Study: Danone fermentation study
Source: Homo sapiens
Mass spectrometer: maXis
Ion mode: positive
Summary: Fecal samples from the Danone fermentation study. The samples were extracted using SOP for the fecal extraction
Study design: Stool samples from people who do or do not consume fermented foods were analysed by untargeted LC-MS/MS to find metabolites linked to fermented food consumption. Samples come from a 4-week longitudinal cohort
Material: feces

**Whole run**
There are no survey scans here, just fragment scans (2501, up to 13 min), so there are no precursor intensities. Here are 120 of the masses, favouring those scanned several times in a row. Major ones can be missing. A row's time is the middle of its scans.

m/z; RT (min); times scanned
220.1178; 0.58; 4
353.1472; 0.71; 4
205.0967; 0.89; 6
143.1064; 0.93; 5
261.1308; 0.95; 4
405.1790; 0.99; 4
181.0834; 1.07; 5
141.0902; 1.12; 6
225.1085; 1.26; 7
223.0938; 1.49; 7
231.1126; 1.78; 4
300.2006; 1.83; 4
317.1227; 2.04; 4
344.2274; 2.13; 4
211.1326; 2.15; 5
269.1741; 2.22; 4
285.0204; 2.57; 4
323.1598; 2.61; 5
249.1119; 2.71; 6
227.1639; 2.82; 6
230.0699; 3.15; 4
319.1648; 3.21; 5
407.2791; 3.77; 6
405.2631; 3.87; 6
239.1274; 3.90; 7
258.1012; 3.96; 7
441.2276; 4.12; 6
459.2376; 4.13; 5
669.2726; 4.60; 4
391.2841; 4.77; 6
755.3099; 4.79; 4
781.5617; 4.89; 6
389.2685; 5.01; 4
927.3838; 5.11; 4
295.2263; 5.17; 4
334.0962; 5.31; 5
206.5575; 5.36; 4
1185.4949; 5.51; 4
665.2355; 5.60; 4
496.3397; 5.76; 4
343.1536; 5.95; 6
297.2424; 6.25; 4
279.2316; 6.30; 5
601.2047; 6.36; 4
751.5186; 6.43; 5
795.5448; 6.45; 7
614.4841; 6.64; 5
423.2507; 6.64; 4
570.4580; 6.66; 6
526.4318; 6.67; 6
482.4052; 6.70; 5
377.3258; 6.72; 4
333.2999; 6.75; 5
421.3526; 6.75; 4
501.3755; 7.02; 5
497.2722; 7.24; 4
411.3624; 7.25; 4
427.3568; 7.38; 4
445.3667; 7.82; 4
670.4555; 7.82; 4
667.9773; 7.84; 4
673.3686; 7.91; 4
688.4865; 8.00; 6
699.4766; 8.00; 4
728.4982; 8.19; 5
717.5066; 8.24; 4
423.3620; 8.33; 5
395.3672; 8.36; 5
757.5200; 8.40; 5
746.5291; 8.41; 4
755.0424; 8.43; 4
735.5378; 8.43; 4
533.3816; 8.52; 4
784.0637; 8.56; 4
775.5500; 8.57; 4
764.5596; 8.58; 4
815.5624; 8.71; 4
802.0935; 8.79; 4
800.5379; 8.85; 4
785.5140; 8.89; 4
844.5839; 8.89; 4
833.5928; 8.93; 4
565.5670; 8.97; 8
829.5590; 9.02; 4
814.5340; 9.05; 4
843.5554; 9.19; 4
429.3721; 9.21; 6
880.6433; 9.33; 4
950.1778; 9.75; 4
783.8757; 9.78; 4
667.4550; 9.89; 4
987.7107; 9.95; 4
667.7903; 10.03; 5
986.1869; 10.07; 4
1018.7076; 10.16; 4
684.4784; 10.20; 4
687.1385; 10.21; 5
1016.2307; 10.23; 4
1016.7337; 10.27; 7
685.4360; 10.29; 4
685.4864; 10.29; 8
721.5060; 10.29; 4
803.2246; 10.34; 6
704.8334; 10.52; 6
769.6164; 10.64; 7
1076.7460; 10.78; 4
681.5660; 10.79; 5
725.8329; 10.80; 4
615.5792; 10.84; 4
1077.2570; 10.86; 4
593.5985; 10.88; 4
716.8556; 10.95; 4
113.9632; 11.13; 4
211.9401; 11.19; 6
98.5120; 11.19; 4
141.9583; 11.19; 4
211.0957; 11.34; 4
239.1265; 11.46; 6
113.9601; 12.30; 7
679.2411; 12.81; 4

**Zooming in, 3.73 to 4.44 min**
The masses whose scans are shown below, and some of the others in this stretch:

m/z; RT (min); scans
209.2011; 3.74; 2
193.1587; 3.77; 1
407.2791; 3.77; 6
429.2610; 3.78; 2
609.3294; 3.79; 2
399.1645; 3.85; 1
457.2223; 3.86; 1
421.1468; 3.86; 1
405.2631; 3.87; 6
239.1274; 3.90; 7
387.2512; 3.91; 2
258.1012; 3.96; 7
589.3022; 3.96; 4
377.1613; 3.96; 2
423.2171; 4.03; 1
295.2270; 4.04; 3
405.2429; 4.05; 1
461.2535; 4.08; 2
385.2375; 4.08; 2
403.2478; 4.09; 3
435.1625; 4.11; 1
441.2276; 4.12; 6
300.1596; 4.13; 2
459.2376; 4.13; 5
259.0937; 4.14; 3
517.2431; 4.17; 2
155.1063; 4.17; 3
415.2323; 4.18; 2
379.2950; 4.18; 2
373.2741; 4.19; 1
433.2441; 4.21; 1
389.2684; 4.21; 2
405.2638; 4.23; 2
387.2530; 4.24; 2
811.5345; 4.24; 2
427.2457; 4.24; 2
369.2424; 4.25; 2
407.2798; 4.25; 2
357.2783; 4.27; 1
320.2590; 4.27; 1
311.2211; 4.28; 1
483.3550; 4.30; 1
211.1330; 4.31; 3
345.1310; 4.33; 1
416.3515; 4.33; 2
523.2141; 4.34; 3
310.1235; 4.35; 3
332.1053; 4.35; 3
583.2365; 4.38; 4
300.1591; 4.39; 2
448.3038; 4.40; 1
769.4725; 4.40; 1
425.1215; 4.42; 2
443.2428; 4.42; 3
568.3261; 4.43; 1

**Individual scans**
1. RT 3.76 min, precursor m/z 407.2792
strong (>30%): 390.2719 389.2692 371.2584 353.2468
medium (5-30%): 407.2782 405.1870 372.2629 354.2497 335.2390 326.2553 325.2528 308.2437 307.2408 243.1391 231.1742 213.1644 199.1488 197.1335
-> Level 3: C24H38O5 | [M+H]+ | 3-alpha-7-beta-12-keto or isomer | OC(=O)CCC(C)C1CCC2C3C(O)CC4CC(O)CCC4(C)C3CC(=O)C12C.
Fragment ions: 199.1488 = C15H19+; 213.1644 = C16H21+; 231.1742 = C16H23O+; 307.2408 = C23H31+; 325.2528 = C23H33O+; 353.2468 = C24H33O2+ (3 H2O lost); 371.2584 = C24H35O3+ (2 H2O lost); 389.2692 = C24H37O4+ (H2O lost); 407.2782 = C24H39O5+ (precursor)

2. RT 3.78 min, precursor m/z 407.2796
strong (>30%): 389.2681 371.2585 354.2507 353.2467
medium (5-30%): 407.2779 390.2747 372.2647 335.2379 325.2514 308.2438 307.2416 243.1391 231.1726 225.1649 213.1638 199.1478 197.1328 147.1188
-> [M+H]+ of C24H38O5. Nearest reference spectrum 3-alpha-7-beta-12-keto, CC(CCC(=O)O)C1CCC2C3C(O)CC4CC(O)CCC4(C)C3CC(=O)C12C; the fit is partial, so an isomer is as likely. The isomer 7-Ketodeoxycholic acid (CC(CCC(=O)O)C1CCC2C3C(=O)CC4CC(O)CCC4(C)C3CC(O)C12C) fits about as well.
Fragment ions: 197.1328 = C15H17+; 199.1478 = C15H19+; 213.1638 = C16H21+; 307.2416 = C23H31+; 325.2514 = C23H33O+; 335.2379 = C24H31O+; 353.2467 = C24H33O2+ (3 H2O lost); 371.2585 = C24H35O3+ (2 H2O lost); 389.2681 = C24H37O4+ (H2O lost); 407.2779 = C24H39O5+ (precursor)

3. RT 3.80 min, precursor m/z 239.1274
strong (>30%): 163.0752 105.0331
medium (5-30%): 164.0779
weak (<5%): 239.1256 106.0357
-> Likely formula C13H18O4 ([M+H]+, ion C13H19O4+). Estimated probability 1.00.
Fragment ions: 105.0331 = C7H5O+; 163.0752 = C10H11O2+ (C3H8O2 lost); 239.1256 = C13H19O4+ (precursor)

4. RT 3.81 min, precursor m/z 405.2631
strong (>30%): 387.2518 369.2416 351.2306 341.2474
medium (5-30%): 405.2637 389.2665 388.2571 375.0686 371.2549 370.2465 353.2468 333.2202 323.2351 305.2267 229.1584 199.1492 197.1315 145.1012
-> Level 3: C24H36O5 | [M+H]+ | 3a-7,12-diketo-cholanic-acid or isomer | CC(CCC(=O)O)C1CCC2C3C(=O)CC4CC(O)CCC4(C)C3CC(=O)C12C.
Fragment ions: 197.1315 = C15H17+; 305.2267 = C23H29+; 323.2351 = C23H31O+; 333.2202 = C24H29O+; 341.2474 = C23H33O2+ (CH2O2 + H2O lost); 351.2306 = C24H31O2+ (3 H2O lost); 369.2416 = C24H33O3+ (2 H2O lost); 387.2518 = C24H35O4+ (H2O lost); 405.2637 = C24H37O5+ (precursor)

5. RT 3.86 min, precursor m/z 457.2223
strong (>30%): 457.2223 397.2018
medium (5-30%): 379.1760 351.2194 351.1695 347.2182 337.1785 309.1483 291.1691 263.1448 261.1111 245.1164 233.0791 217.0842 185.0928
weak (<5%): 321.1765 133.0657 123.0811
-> Ion formula probably C26H33O7+. This scan alone may not settle the call.

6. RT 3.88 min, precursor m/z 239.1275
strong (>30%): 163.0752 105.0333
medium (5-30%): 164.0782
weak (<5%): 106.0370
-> Likely formula C13H18O4 ([M+H]+, ion C13H19O4+). Estimated probability 1.00.
Fragment ions: 105.0333 = C7H5O+; 163.0752 = C10H11O2+ (C3H8O2 lost)

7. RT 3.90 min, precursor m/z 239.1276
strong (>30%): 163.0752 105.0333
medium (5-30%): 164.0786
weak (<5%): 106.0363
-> Likely formula C13H18O4 ([M+H]+, ion C13H19O4+). Estimated probability 1.00. Class: Benzene and substituted derivatives.
Fragment ions: 105.0333 = C7H5O+; 163.0752 = C10H11O2+ (C3H8O2 lost)

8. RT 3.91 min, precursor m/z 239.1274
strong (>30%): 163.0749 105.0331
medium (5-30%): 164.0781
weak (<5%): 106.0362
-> Likely formula C13H18O4 ([M+H]+, ion C13H19O4+). Estimated probability 1.00. Class: Benzene and substituted derivatives.
Fragment ions: 105.0331 = C7H5O+; 163.0749 = C10H11O2+ (C3H8O2 lost)

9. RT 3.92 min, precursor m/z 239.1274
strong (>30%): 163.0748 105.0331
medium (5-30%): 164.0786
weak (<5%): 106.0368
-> Likely formula C13H18O4 ([M+H]+, ion C13H19O4+). Estimated probability 1.00.
Fragment ions: 105.0331 = C7H5O+; 163.0748 = C10H11O2+ (C3H8O2 lost)

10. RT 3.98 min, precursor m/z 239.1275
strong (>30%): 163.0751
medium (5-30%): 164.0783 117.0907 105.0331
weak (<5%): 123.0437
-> Likely formula C13H18O4 ([M+H]+, ion C13H19O4+). Estimated probability 1.00.
Fragment ions: 105.0331 = C7H5O+; 117.0907 = C6H13O2+; 163.0751 = C10H11O2+ (C3H8O2 lost)

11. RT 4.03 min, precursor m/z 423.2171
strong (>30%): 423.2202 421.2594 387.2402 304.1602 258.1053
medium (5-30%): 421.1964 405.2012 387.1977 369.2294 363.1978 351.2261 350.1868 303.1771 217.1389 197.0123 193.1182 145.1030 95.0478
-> Mass differences fit HCl to 387.2402. Formula: undetermined. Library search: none.

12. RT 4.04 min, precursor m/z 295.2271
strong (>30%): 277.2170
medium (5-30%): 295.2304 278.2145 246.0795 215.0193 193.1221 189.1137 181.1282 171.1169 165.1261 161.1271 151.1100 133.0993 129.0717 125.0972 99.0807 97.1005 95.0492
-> The ion is C18H31O3+. Estimated probability 0.99.
Ranked candidates for C18H30O3 [M+H]+: 8-(5-hexylfuran-2-yl)octanoic acid, CCCCCCc1ccc(CCCCCCCC(=O)O)o1 10%; 5-pentyl-2-furannonanoic acid, CCCCCc1ccc(CCCCCCCCC(=O)O)o1 4%; something else 86%
Fragment ions: 95.0492 = C6H7O+; 97.1005 = C7H13+; 99.0807 = C6H11O+; 193.1221 = C12H17O2+; 277.2170 = C18H29O2+ (H2O lost)

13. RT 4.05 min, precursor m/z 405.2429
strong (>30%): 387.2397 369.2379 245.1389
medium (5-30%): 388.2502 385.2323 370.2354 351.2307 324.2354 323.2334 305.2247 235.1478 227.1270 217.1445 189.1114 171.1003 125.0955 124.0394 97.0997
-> Ion formula probably C21H35F2O5+. This scan alone may not settle the call. Much of the strong signal is not assigned to this ion.

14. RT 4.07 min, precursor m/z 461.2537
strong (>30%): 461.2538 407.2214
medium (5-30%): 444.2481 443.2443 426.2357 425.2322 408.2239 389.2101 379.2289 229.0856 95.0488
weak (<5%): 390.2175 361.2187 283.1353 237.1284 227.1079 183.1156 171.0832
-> Likely formula C26H36O7 ([M+H]+, ion C26H37O7+). Estimated probability 0.94.
Fragment ions: 95.0488 = C6H7O+; 183.1156 = C14H15+; 229.0856 = C14H13O3+; 389.2101 = C26H29O3+; 390.2175 = C26H30O3+•; 407.2214 = C26H31O4+ (3 H2O lost); 425.2322 = C26H33O5+ (2 H2O lost); 461.2538 = C26H37O7+ (precursor)

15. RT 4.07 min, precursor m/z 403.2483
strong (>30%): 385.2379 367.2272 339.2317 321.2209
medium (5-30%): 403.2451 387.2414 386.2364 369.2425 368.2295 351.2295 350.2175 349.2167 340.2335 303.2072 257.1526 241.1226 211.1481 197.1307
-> Tentative: Dehydrocholic acid (C24H34O5, [M+H]+), CC(CCC(=O)O)C1CCC2C3C(=O)CC4CC(=O)CCC4(C)C3CC(=O)C12C, or a close isomer.
Fragment ions: 211.1481 = C16H19+; 241.1226 = C16H17O2+; 257.1526 = C17H21O2+; 321.2209 = C23H29O+; 339.2317 = C23H31O2+ (CH2O2 + H2O lost); 349.2167 = C24H29O2+ (3 H2O lost); 367.2272 = C24H31O3+ (2 H2O lost); 385.2379 = C24H33O4+ (H2O lost); 403.2451 = C24H35O5+ (precursor)

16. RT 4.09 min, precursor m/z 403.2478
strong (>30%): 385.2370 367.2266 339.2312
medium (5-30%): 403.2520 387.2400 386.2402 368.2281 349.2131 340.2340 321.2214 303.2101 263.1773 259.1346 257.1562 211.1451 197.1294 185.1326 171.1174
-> Level 2: Dehydrocholic acid | C24H34O5 | [M+H]+ | C(CC(=O)O)C(C)C1CCC2C3C(=O)CC4CC(=O)CCC4(C)C3CC(=O)C12C Regioisomers cannot be ruled out by MS2.
Fragment ions: 171.1174 = C13H15+; 185.1326 = C14H17+; 303.2101 = C23H27+; 321.2214 = C23H29O+; 339.2312 = C23H31O2+ (CH2O2 + H2O lost); 367.2266 = C24H31O3+ (2 H2O lost); 385.2370 = C24H33O4+ (H2O lost); 403.2520 = C24H35O5+ (precursor)

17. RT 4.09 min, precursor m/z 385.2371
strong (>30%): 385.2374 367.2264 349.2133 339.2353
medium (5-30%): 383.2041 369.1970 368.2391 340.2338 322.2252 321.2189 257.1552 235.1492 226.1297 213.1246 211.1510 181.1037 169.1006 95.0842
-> Appears at about the same time as scan 16, and the two masses fit one molecule, C24H34O5, as [M+H]+ there and [M+H-H2O]+ here. So this ion is probably C24H33O4+.

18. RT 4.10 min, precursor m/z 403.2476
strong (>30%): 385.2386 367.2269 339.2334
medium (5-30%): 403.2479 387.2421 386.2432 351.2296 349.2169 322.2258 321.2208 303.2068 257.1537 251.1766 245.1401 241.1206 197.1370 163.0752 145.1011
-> Ion formula probably C24H35O5+. Another ion of the same compound would help confirm this.

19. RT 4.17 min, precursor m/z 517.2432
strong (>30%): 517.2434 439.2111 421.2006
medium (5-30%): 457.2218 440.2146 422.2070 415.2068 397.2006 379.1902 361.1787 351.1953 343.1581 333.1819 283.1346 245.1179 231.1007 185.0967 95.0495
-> Likely formula C28H36O9 ([M+H]+, ion C28H37O9+). Estimated probability 0.93.
Fragment ions: 95.0495 = C6H7O+; 185.0967 = C13H13O+; 231.1007 = C14H15O3+; 245.1179 = C15H17O3+; 351.1953 = C23H27O3+; 379.1902 = C24H27O4+; 397.2006 = C24H29O5+; 421.2006 = C26H29O5+; 422.2070 = C26H30O5+•; 439.2111 = C26H31O6+ (C2H6O3 lost); 457.2218 = C26H33O7+ (C2H4O2 lost); 517.2434 = C28H37O9+ (precursor)

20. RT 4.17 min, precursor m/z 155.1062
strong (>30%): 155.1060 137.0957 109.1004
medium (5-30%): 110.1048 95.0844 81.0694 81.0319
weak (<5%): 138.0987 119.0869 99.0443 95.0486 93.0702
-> Likely formula C9H14O2 ([M+H]+, ion C9H15O2+). Estimated probability 0.98.
Ranked candidates for C9H14O2 [M+H]+: 2-nonen-4-olide, CCCCCC1C=CC(=O)O1 43%; 2-butan-2-yl-2,3-dihydropyran-6-one, CCC(C)C1CC=CC(=O)O1 5%; 2-butyl-3-methyl-2H-furan-5-one, CCCCC1OC(=O)C=C1C 3%; something else 49%
Fragment ions: 81.0694 = C6H9+ (C3H6O2 lost); 109.1004 = C8H13+ (CH2O2 lost); 137.0957 = C9H13O+ (H2O lost); 155.1060 = C9H15O2+ (precursor)

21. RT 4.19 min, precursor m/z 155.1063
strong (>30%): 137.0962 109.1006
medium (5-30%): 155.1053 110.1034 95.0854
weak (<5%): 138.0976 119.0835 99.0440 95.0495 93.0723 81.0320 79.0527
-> Likely formula C9H14O2 ([M+H]+, ion C9H15O2+). Estimated probability 0.98.
Ranked candidates for C9H14O2 [M+H]+: 2-nonen-4-olide, CCCCCC1C=CC(=O)O1 43%; 2-butan-2-yl-2,3-dihydropyran-6-one, CCC(C)C1CC=CC(=O)O1 5%; 2-butyl-3-methyl-2H-furan-5-one, CCCCC1OC(=O)C=C1C 3%; something else 49%
Fragment ions: 95.0854 = C7H11+ (C2H4O2 lost); 109.1006 = C8H13+ (CH2O2 lost); 137.0962 = C9H13O+ (H2O lost); 155.1053 = C9H15O2+ (precursor)

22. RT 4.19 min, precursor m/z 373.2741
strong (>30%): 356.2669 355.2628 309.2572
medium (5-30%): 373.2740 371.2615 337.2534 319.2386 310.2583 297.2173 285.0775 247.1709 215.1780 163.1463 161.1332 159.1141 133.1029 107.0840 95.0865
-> The ion is C24H37O3+. Estimated probability 0.98.
Fragment ions: 161.1332 = C12H17+; 309.2572 = C23H33+ (CH2O2 + H2O lost); 337.2534 = C24H33O+ (2 H2O lost); 355.2628 = C24H35O2+ (H2O lost); 373.2740 = C24H37O3+ (precursor)

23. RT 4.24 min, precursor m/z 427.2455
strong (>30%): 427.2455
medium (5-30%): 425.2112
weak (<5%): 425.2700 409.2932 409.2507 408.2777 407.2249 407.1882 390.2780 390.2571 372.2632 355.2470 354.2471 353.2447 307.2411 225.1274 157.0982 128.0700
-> The ion is C24H36NaO5+. Another ion of the same compound would help confirm this.

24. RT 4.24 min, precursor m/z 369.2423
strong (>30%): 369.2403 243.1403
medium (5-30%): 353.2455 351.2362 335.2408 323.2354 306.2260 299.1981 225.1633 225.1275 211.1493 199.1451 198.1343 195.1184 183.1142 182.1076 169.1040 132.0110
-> The ion is C24H33O3+. May be an in-source fragment.

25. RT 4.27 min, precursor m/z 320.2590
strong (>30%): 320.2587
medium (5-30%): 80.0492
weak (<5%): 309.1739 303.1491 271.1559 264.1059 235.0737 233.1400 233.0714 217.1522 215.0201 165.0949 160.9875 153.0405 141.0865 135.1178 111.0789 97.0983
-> Low-mass fragments fit 80.0492 C5H6N+. Formula: undetermined. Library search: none.

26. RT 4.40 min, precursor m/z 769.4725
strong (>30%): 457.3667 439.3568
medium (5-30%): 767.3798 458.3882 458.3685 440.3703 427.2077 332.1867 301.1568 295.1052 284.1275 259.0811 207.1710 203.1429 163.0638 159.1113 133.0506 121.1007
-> Low-mass fragments fit 133.0506 C6H5N4+, 121.1007 C9H13+. Formula: undetermined. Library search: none.

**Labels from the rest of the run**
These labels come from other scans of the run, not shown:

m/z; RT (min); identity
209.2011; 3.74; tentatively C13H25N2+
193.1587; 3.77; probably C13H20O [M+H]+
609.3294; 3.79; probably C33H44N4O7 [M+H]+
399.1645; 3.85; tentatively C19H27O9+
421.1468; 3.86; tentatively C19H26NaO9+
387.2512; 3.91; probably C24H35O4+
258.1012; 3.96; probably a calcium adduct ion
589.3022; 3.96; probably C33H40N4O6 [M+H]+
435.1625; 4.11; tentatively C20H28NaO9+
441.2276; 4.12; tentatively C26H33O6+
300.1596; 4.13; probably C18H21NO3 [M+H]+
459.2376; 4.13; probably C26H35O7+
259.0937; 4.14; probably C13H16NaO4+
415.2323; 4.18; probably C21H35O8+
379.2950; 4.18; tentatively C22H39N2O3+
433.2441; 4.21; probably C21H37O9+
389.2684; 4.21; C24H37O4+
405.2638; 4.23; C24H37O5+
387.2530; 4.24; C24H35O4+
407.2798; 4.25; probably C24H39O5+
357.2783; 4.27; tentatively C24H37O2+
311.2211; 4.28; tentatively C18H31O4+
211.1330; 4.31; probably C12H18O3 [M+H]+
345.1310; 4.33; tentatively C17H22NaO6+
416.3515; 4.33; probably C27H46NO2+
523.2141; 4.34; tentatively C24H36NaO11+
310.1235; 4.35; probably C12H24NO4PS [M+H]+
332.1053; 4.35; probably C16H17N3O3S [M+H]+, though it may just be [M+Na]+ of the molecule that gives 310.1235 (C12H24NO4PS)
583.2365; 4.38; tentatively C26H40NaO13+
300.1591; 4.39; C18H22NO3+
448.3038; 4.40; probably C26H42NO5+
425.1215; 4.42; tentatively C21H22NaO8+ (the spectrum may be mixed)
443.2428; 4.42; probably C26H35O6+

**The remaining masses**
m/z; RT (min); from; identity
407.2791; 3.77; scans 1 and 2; tentatively 3-alpha-7-beta-12-keto or an isomer, C24H38O5 [M+H]+
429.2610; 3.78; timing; probably [M+Na]+ of the molecule that gives 407.2791 (tentatively 3-alpha-7-beta-12-keto or an isomer)
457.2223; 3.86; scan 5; tentatively C26H33O7+
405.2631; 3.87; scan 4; tentatively 3a-7,12-diketo-cholanic-acid or an isomer, C24H36O5 [M+H]+
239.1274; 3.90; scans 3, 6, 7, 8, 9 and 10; probably C13H18O4 [M+H]+
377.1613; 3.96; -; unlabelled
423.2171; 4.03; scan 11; unlabelled
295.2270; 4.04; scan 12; C18H31O3+
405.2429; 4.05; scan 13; tentatively C21H35F2O5+ (the spectrum may be mixed)
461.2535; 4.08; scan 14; probably C26H36O7 [M+H]+
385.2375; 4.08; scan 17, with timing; probably [M+H-H2O]+ of the molecule that gives 403.2478 (putatively Dehydrocholic acid)
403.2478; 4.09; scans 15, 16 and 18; putatively Dehydrocholic acid, C24H34O5 [M+H]+
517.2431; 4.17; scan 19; probably C28H36O9 [M+H]+
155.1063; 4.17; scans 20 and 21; probably C9H14O2 [M+H]+
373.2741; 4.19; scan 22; C24H37O3+
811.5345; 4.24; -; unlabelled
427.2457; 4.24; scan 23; probably C24H36NaO5+
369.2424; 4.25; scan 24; probably C24H33O3+
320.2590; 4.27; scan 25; unlabelled
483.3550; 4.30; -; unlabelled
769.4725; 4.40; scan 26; unlabelled
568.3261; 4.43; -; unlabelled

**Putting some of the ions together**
- At 3.77 min, 2 masses probably come from one molecule, tentatively 3-alpha-7-beta-12-keto or an isomer (C24H38O5): 407.2791 [M+H]+ and 429.2610 [M+Na]+.
- At 4.09 min, 2 masses probably come from one molecule, putatively Dehydrocholic acid (C24H34O5): 403.2478 [M+H]+ and 385.2375 [M+H-H2O]+.